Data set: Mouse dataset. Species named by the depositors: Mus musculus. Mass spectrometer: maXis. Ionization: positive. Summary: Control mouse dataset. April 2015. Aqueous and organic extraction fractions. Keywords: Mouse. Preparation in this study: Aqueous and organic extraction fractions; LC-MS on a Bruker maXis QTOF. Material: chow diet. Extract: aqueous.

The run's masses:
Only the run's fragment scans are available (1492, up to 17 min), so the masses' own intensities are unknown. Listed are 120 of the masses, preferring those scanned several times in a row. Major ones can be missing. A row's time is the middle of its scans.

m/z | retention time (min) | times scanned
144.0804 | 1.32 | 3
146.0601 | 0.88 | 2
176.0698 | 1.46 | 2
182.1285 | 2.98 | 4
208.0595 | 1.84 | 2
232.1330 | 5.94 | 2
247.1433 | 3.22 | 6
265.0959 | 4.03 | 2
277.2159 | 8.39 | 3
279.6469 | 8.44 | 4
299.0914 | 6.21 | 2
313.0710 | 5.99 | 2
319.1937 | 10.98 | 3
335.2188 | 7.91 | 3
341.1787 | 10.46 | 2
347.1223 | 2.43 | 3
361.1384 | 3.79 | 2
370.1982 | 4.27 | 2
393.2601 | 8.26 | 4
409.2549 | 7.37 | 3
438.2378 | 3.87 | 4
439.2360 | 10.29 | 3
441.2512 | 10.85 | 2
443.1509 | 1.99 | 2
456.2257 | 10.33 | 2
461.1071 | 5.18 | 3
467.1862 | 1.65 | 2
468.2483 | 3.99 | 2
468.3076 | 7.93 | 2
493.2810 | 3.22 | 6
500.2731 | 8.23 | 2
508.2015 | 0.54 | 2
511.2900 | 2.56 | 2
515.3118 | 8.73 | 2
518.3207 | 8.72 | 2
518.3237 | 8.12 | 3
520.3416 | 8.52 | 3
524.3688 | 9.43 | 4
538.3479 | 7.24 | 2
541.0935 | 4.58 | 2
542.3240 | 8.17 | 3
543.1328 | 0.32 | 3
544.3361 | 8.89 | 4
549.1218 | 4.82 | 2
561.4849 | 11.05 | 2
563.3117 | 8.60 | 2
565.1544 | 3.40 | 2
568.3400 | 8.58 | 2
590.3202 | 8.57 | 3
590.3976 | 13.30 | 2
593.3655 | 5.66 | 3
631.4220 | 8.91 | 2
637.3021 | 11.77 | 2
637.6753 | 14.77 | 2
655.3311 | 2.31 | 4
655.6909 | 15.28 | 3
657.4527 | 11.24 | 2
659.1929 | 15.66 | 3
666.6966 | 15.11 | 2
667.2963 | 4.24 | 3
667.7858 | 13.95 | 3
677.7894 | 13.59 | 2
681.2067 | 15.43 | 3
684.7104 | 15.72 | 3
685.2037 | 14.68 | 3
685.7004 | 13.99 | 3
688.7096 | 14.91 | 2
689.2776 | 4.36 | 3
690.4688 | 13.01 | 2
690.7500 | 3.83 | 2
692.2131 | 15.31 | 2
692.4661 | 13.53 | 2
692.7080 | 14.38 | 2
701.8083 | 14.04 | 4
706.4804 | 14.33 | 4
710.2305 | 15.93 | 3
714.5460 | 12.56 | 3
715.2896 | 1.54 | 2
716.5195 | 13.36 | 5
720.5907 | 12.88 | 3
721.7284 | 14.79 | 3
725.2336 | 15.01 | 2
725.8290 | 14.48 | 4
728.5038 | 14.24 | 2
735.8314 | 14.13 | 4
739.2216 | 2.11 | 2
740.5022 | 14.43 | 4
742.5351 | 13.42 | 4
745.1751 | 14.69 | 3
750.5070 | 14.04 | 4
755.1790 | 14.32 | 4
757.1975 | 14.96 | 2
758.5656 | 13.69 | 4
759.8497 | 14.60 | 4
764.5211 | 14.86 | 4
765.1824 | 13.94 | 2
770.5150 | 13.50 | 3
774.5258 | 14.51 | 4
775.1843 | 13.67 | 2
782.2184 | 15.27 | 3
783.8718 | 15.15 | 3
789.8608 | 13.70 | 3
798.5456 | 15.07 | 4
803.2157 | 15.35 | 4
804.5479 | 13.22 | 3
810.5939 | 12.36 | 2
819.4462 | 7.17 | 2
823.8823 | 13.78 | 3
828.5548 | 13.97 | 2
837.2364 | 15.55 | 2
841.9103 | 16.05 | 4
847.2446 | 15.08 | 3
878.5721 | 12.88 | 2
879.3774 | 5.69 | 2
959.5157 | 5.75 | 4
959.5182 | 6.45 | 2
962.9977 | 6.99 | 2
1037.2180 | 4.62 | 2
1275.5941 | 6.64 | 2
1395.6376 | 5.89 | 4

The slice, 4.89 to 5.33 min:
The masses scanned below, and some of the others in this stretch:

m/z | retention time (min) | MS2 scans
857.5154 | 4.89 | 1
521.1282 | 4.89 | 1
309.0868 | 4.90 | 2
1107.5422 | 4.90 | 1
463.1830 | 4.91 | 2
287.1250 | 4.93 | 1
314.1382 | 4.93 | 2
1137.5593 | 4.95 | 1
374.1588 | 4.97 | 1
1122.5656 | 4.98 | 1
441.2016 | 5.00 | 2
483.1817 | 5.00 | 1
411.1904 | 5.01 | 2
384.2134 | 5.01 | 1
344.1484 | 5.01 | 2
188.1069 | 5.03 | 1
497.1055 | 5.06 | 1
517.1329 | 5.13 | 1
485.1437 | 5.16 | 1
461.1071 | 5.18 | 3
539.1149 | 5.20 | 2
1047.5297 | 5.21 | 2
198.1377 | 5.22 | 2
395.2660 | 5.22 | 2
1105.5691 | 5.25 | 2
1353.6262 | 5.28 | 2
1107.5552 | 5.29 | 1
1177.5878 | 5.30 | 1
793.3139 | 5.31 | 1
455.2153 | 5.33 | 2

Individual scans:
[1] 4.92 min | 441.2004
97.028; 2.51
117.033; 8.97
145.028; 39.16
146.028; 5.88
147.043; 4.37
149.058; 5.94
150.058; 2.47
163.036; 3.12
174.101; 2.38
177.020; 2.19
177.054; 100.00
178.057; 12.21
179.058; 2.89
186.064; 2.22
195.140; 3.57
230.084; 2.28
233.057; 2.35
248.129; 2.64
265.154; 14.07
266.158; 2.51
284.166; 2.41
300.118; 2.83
[M+H]+ of C24H28N2O6. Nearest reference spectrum Diferuloyl putrescine, COc1cc(C=CC(=O)NCCCCNC(=O)C=Cc2ccc(O)c(OC)c2)ccc1O; the fit is partial, so an isomer is as likely. (Benzenoids > Phenols).
Peak formulas, by exact mass: 117.033: C8H5O+; 145.028: C9H5O2+; 177.054: C10H9O3+; 265.154: C14H21N2O3+

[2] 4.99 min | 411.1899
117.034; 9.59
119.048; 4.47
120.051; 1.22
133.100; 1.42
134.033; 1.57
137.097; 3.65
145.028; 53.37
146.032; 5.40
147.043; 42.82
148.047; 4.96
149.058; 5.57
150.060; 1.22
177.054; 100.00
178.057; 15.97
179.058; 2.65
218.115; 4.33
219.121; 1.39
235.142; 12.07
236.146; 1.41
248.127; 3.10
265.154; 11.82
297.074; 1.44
[M+H]+ of C23H26N2O5, probably COc1cc(C=CC(=O)NCCCCNC(=O)C=Cc2ccc(O)cc2)ccc1O. (p = 0.72). Likely class: Cinnamic acids and derivatives.
Chance of each structure for C23H26N2O5 [M+H]+: COc1cc(C=CC(=O)NCCCCNC(=O)C=Cc2ccc(O)cc2)ccc1O: 0.72; Coumaroyl feruloylputrescine, COc1cc(C=CC(=O)N(CCCCN)C(=O)C=Cc2ccc(O)cc2)ccc1O: 0.04; none of these: 0.24
Peak formulas, by exact mass: 117.034: C8H5O+; 119.048: C8H7O+ from *C=Cc1ccc(O)cc1; 145.028: C9H5O2+; 147.043: C9H7O2+ coumaroyl acylium; 149.058: C9H9O2+; 177.054: C10H9O3+ feruloyl acylium; 235.142: C13H19N2O2+ from *NCCCCNC(=O)C=Cc1ccc(O)cc1; 265.154: C14H21N2O3+

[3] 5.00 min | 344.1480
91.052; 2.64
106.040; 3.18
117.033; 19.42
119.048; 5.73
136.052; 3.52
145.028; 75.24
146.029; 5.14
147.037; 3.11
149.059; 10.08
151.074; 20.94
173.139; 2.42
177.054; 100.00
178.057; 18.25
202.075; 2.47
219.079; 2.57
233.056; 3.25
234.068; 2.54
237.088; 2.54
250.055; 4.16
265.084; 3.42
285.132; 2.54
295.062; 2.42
[M+H]+ of C19H21NO5. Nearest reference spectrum n-feruloyl-3-methoxytyramine, COc1cc(CCN=C(O)C=Cc2ccc(O)c(OC)c2)ccc1O; the fit is partial, so an isomer is as likely.
Peak formulas, by exact mass: 117.033: C8H5O+; 119.048: C8H7O+; 145.028: C9H5O2+; 149.059: C9H9O2+; 151.074: C9H11O2+; 177.054: C10H9O3+

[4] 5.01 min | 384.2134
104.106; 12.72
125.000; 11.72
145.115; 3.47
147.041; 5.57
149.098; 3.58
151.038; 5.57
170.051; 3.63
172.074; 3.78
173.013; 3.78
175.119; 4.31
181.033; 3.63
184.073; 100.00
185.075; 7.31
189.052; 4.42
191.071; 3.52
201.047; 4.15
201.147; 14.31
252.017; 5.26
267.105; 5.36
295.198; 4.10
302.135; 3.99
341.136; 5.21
Likely the lipid LPC 8:0 (C16H34NO7P, [M+H]+). (p = 0.74).
Peak formulas, by exact mass: 104.106: C5H14NO+; 125.000: C2H6O4P+; 151.038: C8H7O3+; 184.073: C5H15NO4P+; 189.052: C4H14O6P+; 201.147: C11H21O3+

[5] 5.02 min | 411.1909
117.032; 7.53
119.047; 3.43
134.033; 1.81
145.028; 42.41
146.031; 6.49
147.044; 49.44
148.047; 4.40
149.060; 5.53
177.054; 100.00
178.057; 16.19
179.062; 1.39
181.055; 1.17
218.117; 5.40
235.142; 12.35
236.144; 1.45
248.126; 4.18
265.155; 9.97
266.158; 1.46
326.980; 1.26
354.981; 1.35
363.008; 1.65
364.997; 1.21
[M+H]+ of C23H26N2O5, probably COc1cc(C=CC(=O)NCCCCNC(=O)C=Cc2ccc(O)cc2)ccc1O. (p = 0.72). Likely class: Cinnamic acids and derivatives.
Chance of each structure for C23H26N2O5 [M+H]+: COc1cc(C=CC(=O)NCCCCNC(=O)C=Cc2ccc(O)cc2)ccc1O: 0.72; Coumaroyl feruloylputrescine, COc1cc(C=CC(=O)N(CCCCN)C(=O)C=Cc2ccc(O)cc2)ccc1O: 0.04; none of these: 0.24
Peak formulas, by exact mass: 145.028: C9H5O2+; 147.044: C9H7O2+ coumaroyl acylium; 149.060: C9H9O2+; 177.054: C10H9O3+ feruloyl acylium; 218.117: C13H16NO2+ from *CCCCNC(=O)C=Cc1ccc(O)cc1; 235.142: C13H19N2O2+ from *NCCCCNC(=O)C=Cc1ccc(O)cc1; 248.126: C14H18NO3+ from *CCCCNC(=O)C=Cc1ccc(O)c(OC)c1; 265.155: C14H21N2O3+

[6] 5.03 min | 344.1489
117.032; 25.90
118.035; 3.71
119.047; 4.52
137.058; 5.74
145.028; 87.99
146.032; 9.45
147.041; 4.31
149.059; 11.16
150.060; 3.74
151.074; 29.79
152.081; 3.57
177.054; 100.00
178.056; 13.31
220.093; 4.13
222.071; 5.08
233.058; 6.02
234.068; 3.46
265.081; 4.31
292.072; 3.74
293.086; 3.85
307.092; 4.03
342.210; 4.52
The ion is C19H22NO5+. This scan alone may not settle the call. (p = 0.94).
Peak formulas, by exact mass: 145.028: C9H5O2+; 149.059: C9H9O2+; 151.074: C9H11O2+; 177.054: C10H9O3+; 233.058: C16H9O2+

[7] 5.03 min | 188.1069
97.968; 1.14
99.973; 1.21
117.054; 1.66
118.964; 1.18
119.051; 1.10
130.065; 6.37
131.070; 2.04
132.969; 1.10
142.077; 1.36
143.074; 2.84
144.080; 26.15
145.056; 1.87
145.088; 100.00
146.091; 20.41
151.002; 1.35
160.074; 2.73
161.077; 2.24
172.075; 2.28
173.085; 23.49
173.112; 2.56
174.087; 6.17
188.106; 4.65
Ion C12H14NO+, likely [M+H]+ of C12H13NO; structure open. This scan alone may not settle the call. (p = 0.74).
Peak formulas, by exact mass: 130.065: C9H8N+; 144.080: C10H10N+; 145.088: C10H11N+•; 188.106: precursor

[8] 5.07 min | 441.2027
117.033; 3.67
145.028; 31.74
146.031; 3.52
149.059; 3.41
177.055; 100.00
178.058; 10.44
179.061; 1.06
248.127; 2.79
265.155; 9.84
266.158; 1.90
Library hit: Diferuloyl putrescine; C24H28N2O6; [M+H]+; COc1cc(C=CC(=O)NCCCCNC(=O)C=Cc2ccc(O)c(OC)c2)ccc1O.
Peak formulas, by exact mass: 117.033: C8H5O+; 145.028: C9H5O2+; 149.059: C9H9O2+ from *C=Cc1ccc(O)c(OC)c1; 177.055: C10H9O3+ feruloyl acylium; 248.127: C14H18NO3+ from *CCCCNC(=O)C=Cc1ccc(O)c(OC)c1; 265.155: C14H21N2O3+ from *NCCCCNC(=O)C=Cc1ccc(O)c(OC)c1

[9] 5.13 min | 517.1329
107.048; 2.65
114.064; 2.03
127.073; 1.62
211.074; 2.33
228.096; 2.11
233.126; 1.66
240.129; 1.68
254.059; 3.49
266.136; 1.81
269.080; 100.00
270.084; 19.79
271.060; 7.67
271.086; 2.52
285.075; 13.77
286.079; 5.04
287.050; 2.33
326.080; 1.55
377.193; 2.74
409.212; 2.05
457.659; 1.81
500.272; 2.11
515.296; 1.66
Tentatively 6'-Malonyl Ononin, COc1ccc(-c2coc3cc(OC4OC(COC(=O)CC(=O)O)C(O)C(O)C4O)ccc3c2=O)cc1 or a related isomer (C25H24O12, [M+H]+). (p = 0.53).
Peak formulas, by exact mass: 269.080: C16H13O4+; 271.060: C15H11O5+; 285.075: C16H13O5+

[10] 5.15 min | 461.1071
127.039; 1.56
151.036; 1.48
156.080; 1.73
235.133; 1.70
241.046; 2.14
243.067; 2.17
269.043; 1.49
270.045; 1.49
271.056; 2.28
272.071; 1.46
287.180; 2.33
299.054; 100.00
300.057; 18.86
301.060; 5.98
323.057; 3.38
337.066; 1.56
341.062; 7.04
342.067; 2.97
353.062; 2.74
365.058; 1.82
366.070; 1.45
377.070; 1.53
Ion C22H21O11+, likely [M+H]+ of C22H20O11; structure open. This scan alone may not settle the call. (p = 0.74).
Peak formulas, by exact mass: 299.054: C16H11O6+; 341.062: C18H13O7+

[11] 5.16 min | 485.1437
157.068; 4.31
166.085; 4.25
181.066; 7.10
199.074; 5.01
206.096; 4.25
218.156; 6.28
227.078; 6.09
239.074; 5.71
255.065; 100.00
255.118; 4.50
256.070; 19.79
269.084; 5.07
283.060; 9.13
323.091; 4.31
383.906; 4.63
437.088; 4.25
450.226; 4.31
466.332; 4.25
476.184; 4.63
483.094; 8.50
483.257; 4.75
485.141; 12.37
Ion C25H25O10+, likely [M+H]+ of C25H24O10; structure open. (p = 0.74).
Chance of each structure for C25H24O10 [M+H]+: CC=CC(=O)OCC1OC(Oc2ccc3c(=O)c(-c4ccc(O)cc4)coc3c2)C(O)C(O)C1O (in silico): 0.13; none of these: 0.87
Peak formulas, by exact mass: 199.074: C13H11O2+; 239.074: C8H15O8+; 255.065: C15H11O4+; 255.118: C20H15+; 269.084: C9H17O9+; 283.060: C16H11O5+; 323.091: C19H15O5+; 437.088: C23H17O9+; 485.141: precursor

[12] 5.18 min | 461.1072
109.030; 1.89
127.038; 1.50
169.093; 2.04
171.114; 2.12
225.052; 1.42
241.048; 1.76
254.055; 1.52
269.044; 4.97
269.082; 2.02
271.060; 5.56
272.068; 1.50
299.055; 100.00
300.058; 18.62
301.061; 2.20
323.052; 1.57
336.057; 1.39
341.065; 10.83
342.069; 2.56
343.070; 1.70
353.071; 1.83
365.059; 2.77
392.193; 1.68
Ion C22H21O11+, likely [M+H]+ of C22H20O11; structure open. (p = 0.93).
Peak formulas, by exact mass: 269.044: C15H9O5+; 271.060: C15H11O5+; 299.055: C16H11O6+; 341.065: C18H13O7+

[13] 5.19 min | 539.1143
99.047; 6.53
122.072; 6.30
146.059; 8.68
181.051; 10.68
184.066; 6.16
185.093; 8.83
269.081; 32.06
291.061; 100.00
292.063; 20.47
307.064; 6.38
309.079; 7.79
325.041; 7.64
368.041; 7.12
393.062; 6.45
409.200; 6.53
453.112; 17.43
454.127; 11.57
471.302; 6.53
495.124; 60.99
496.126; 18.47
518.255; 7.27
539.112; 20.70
Appears at about the same time as scan 9, and together they fit one molecule, C25H24O12, as [M+H]+ there and [M+Na]+ here. So this ion is probably C25H24NaO12+.
Chance of each structure for C25H24O12 [M+Na]+: Cc1ccc(-c2coc3cc(OC4OC(COC(=O)CC(=O)O)C(O)C(O)C4O)cc(O)c3c2=O)cc1: 0.15; 6'-Malonyl Ononin, COc1ccc(-c2coc3cc(OC4OC(COC(=O)CC(=O)O)C(O)C(O)C4O)ccc3c2=O)cc1: 0.14; none of these: 0.71
Peak formulas, by exact mass: 185.093: C11H14NaO+; 269.081: C16H13O4+; 291.061: C16H12NaO4+; 325.041: C10H13O12+; 393.062: C21H13O8+; 453.112: C22H22NaO9+; 454.127: C24H22O9+•; 495.124: C24H24NaO10+; 539.112: precursor

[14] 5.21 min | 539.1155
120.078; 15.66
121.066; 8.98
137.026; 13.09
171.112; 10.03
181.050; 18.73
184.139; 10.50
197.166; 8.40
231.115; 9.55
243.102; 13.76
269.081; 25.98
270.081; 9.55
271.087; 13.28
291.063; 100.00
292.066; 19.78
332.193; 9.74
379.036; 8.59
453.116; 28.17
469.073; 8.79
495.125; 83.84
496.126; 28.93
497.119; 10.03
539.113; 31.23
Comes out with scan 9, and the two masses fit one molecule, C25H24O12, as [M+H]+ there and [M+Na]+ here. That would make the ion C25H24NaO12+.
Chance of each structure for C25H24O12 [M+Na]+: Cc1ccc(-c2coc3cc(OC4OC(COC(=O)CC(=O)O)C(O)C(O)C4O)cc(O)c3c2=O)cc1: 0.16; 6'-Malonyl Ononin, COc1ccc(-c2coc3cc(OC4OC(COC(=O)CC(=O)O)C(O)C(O)C4O)ccc3c2=O)cc1: 0.15; none of these: 0.69
Peak formulas, by exact mass: 181.050: C9H9O4+; 243.102: C15H15O3+; 269.081: C16H13O4+; 495.125: C24H24NaO10+; 539.113: precursor

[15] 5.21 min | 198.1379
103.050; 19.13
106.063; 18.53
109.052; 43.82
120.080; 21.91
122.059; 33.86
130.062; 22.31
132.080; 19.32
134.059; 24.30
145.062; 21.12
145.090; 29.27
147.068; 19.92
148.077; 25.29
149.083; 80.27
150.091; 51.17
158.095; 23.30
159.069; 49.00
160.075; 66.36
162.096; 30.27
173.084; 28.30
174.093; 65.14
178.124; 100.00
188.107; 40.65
No confident formula. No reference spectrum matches.

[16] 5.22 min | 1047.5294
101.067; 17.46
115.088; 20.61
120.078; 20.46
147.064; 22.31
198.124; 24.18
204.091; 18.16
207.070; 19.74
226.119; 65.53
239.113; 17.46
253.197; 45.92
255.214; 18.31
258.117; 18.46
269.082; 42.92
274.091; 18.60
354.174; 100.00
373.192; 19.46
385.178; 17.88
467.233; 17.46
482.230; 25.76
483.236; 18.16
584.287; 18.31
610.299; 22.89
Tentative composition C51H83O22+. (p = 0.58). Likely class: Steroids and steroid derivatives.
Peak formulas, by exact mass: 147.064: C6H11O4+; 226.119: C12H18O4+•; 239.113: C9H19O7+; 269.082: C16H13O4+; 373.192: C29H25+; 385.178: C26H25O3+; 467.233: C35H31O+; 483.236: C28H35O7+

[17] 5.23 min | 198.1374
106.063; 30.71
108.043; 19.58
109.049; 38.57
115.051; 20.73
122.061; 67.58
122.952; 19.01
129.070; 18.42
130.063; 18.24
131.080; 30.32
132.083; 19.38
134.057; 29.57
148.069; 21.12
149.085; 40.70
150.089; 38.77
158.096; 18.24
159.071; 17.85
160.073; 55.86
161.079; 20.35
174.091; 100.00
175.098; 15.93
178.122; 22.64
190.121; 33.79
No confident formula. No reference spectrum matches.

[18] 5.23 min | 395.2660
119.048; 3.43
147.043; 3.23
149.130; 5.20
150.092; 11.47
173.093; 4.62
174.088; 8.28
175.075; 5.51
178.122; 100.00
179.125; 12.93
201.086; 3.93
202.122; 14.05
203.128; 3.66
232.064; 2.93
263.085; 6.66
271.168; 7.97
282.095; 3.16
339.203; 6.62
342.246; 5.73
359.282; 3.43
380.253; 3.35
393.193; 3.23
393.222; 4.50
Tentative composition C25H35N2O2+. This scan alone may not settle the call. (p = 0.60).
Peak formulas, by exact mass: 175.075: C11H11O2+; 178.122: C11H16NO+; 202.122: C13H16NO+; 271.168: C18H23O2+; 339.203: C21H27N2O2+

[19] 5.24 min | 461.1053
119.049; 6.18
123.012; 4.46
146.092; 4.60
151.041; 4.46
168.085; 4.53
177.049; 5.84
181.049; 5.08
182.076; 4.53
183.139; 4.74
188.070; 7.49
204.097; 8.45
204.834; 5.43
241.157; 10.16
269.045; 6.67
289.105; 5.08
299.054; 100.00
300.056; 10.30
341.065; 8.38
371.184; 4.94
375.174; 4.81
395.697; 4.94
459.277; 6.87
Tentative composition C22H21O11+. (p = 0.80).
Peak formulas, by exact mass: 119.049: C8H7O+; 181.049: C9H9O4+; 269.045: C15H9O5+; 289.105: C16H17O5+; 299.054: C16H11O6+; 341.065: C18H13O7+

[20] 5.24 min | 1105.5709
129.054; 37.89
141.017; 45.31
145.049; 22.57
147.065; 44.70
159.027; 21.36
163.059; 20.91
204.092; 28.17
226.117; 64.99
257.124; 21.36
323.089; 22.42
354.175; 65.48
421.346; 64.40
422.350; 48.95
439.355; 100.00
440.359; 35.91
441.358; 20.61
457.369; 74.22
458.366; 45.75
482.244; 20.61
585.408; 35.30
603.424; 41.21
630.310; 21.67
Tentative composition C54H89O23+. (p = 0.55).
Peak formulas, by exact mass: 129.054: C6H9O3+; 141.017: C6H5O4+; 145.049: C6H9O4+; 147.065: C6H11O4+; 159.027: C6H7O5+; 163.059: C6H11O5+; 204.092: C16H12+•; 257.124: C9H21O8+; 323.089: C19H15O5+; 421.346: C30H45O+; 422.350: C30H46O+•; 439.355: C30H47O2+; 457.369: C30H49O3+; 482.244: C32H34O4+•

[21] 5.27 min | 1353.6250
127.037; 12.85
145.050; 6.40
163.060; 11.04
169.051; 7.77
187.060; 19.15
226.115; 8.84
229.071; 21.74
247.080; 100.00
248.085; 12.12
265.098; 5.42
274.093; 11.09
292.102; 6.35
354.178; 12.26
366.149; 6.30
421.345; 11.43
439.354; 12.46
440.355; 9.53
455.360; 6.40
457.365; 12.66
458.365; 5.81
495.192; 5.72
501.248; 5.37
Ion C63H101O31+, likely [M+H]+ of C63H100O31; structure open. (p = 0.84).
Chance of each structure for C63H100O31 [M+H]+: CC(=O)OCC1OC(OC2C(O)COC(OC3C(O)C(C)(C)CC4C5=CCC6C7(C)CCC(OC8OC(C(=O)O)C(O)C(O)C8OC8OC(CO)C(O)C(O)C8OC8OC(CO)C(O)C(O)C8O)C(C)(CO)C7CCC6(C)C5(C)CCC43C)C2O)C(O)C(OC(C)=O)C1O (in silico): 0.10; CC(=O)OCC1OC(OC2C(O)COC(OC3C(O)C(C)(C)CC4C5=CCC6C7(C)CCC(OC8OC(C(=O)O)C(O)C(O)C8OC8OC(CO)C(O)C(O)C8OC8OC(CO)C(O)C(O)C8O)C(C)(CO)C7CCC6(C)C5(C)CCC43C)C2O)C(O)C(O)C1OC(C)=O (in silico): 0.06; none of these: 0.84
Peak formulas, by exact mass: 145.050: C6H9O4+; 163.060: C6H11O5+; 187.060: C8H11O5+; 229.071: C10H13O6+; 247.080: C10H15O7+; 265.098: C21H13+; 421.345: C30H45O+; 439.354: C30H47O2+; 457.365: C30H49O3+; 501.248: C28H37O8+

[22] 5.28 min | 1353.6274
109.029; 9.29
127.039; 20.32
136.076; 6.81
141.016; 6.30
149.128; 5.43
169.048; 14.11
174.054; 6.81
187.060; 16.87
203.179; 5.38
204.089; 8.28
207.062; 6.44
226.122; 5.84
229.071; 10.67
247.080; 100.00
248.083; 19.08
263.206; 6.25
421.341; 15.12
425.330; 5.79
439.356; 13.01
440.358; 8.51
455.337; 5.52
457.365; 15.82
Ion C63H101O31+, likely [M+H]+ of C63H100O31; structure open. (p = 0.85). Likely class: Organooxygen compounds.
Chance of each structure for C63H100O31 [M+H]+: CC(=O)OCC1OC(OC2C(O)COC(OC3C(O)C(C)(C)CC4C5=CCC6C7(C)CCC(OC8OC(C(=O)O)C(O)C(O)C8OC8OC(CO)C(O)C(O)C8OC8OC(CO)C(O)C(O)C8O)C(C)(CO)C7CCC6(C)C5(C)CCC43C)C2O)C(O)C(OC(C)=O)C1O (in silico): 0.10; CC(=O)OCC1OC(OC2C(O)COC(OC3C(O)C(C)(C)CC4C5=CCC6C7(C)CCC(OC8OC(C(=O)O)C(O)C(O)C8OC8OC(CO)C(O)C(O)C8OC8OC(CO)C(O)C(O)C8O)C(C)(CO)C7CCC6(C)C5(C)CCC43C)C2O)C(O)C(O)C1OC(C)=O (in silico): 0.06; none of these: 0.84
Peak formulas, by exact mass: 109.029: C6H5O2+; 127.039: C6H7O3+; 169.048: C8H9O4+; 187.060: C8H11O5+; 203.179: C15H23+; 229.071: C10H13O6+; 247.080: C10H15O7+; 439.356: C30H47O2+; 455.337: C26H47O6+; 457.365: C30H49O3+

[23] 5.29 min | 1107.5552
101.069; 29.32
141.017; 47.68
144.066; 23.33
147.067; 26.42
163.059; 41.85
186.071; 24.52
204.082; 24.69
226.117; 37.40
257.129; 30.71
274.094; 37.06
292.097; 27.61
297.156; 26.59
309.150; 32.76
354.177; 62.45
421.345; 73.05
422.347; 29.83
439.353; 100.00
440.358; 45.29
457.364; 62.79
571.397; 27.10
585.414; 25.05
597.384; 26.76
The ion is C53H87O24+. This scan alone may not settle the call.

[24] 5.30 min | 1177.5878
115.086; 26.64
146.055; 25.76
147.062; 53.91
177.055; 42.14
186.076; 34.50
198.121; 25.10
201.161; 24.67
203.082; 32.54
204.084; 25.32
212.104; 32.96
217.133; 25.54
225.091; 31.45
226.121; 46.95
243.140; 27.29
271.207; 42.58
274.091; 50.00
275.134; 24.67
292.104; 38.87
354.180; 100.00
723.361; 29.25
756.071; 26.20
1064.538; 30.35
Tentative composition C66H81N8O12+. This ion alone may not settle the call. (p = 0.56).
Peak formulas, by exact mass: 115.086: C5H11N2O+; 146.055: C4H8N3O3+; 177.055: C10H9O3+; 198.121: C7H14N6O+•; 201.161: C10H21N2O2+; 203.082: C11H11N2O2+; 217.133: C13H17N2O+; 225.091: C15H13O2+; 226.121: C15H16NO+; 354.180: C20H24N3O3+

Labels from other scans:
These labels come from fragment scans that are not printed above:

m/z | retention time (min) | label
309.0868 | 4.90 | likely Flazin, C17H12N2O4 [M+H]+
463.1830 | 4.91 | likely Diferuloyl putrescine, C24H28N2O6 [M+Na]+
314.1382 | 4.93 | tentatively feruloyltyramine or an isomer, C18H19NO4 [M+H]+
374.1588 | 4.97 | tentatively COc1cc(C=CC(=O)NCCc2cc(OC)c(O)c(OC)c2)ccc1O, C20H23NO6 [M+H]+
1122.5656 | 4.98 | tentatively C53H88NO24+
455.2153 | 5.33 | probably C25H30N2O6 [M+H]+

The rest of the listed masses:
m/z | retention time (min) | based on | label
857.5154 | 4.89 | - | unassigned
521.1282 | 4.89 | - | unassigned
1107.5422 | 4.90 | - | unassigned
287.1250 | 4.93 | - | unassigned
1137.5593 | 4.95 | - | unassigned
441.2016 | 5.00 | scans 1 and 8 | putatively Diferuloyl putrescine, C24H28N2O6 [M+H]+
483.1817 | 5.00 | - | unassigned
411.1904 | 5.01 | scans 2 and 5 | likely COc1cc(C=CC(=O)NCCCCNC(=O)C=Cc2ccc(O)cc2)ccc1O, C23H26N2O5 [M+H]+
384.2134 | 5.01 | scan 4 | likely LPC 8:0, C16H34NO7P [M+H]+, often an added standard
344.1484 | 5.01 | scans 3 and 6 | tentatively n-feruloyl-3-methoxytyramine or an isomer, C19H21NO5 [M+H]+
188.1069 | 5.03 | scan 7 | probably C12H13NO [M+H]+
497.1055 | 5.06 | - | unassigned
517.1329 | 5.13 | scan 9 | tentatively 6'-Malonyl Ononin or an isomer, C25H24O12 [M+H]+
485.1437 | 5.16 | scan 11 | probably C25H24O10 [M+H]+
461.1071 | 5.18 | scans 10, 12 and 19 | probably C22H20O11 [M+H]+
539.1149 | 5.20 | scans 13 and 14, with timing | probably [M+Na]+ of the molecule that gives 517.1329 (tentatively 6'-Malonyl Ononin or an isomer)
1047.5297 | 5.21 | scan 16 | tentatively C51H83O22+
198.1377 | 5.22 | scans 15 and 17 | unassigned
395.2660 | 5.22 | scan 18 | tentatively C25H35N2O2+
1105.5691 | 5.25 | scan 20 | tentatively C54H89O23+
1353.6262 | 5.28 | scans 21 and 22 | probably C63H100O31 [M+H]+
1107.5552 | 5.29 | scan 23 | probably C53H87O24+
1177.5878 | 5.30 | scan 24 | tentatively C66H81N8O12+
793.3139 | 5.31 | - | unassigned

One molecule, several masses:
- At 5.13 min, 2 masses probably come from one molecule, tentatively 6'-Malonyl Ononin or an isomer (C25H24O12): 517.1329 [M+H]+ and 539.1149 [M+Na]+.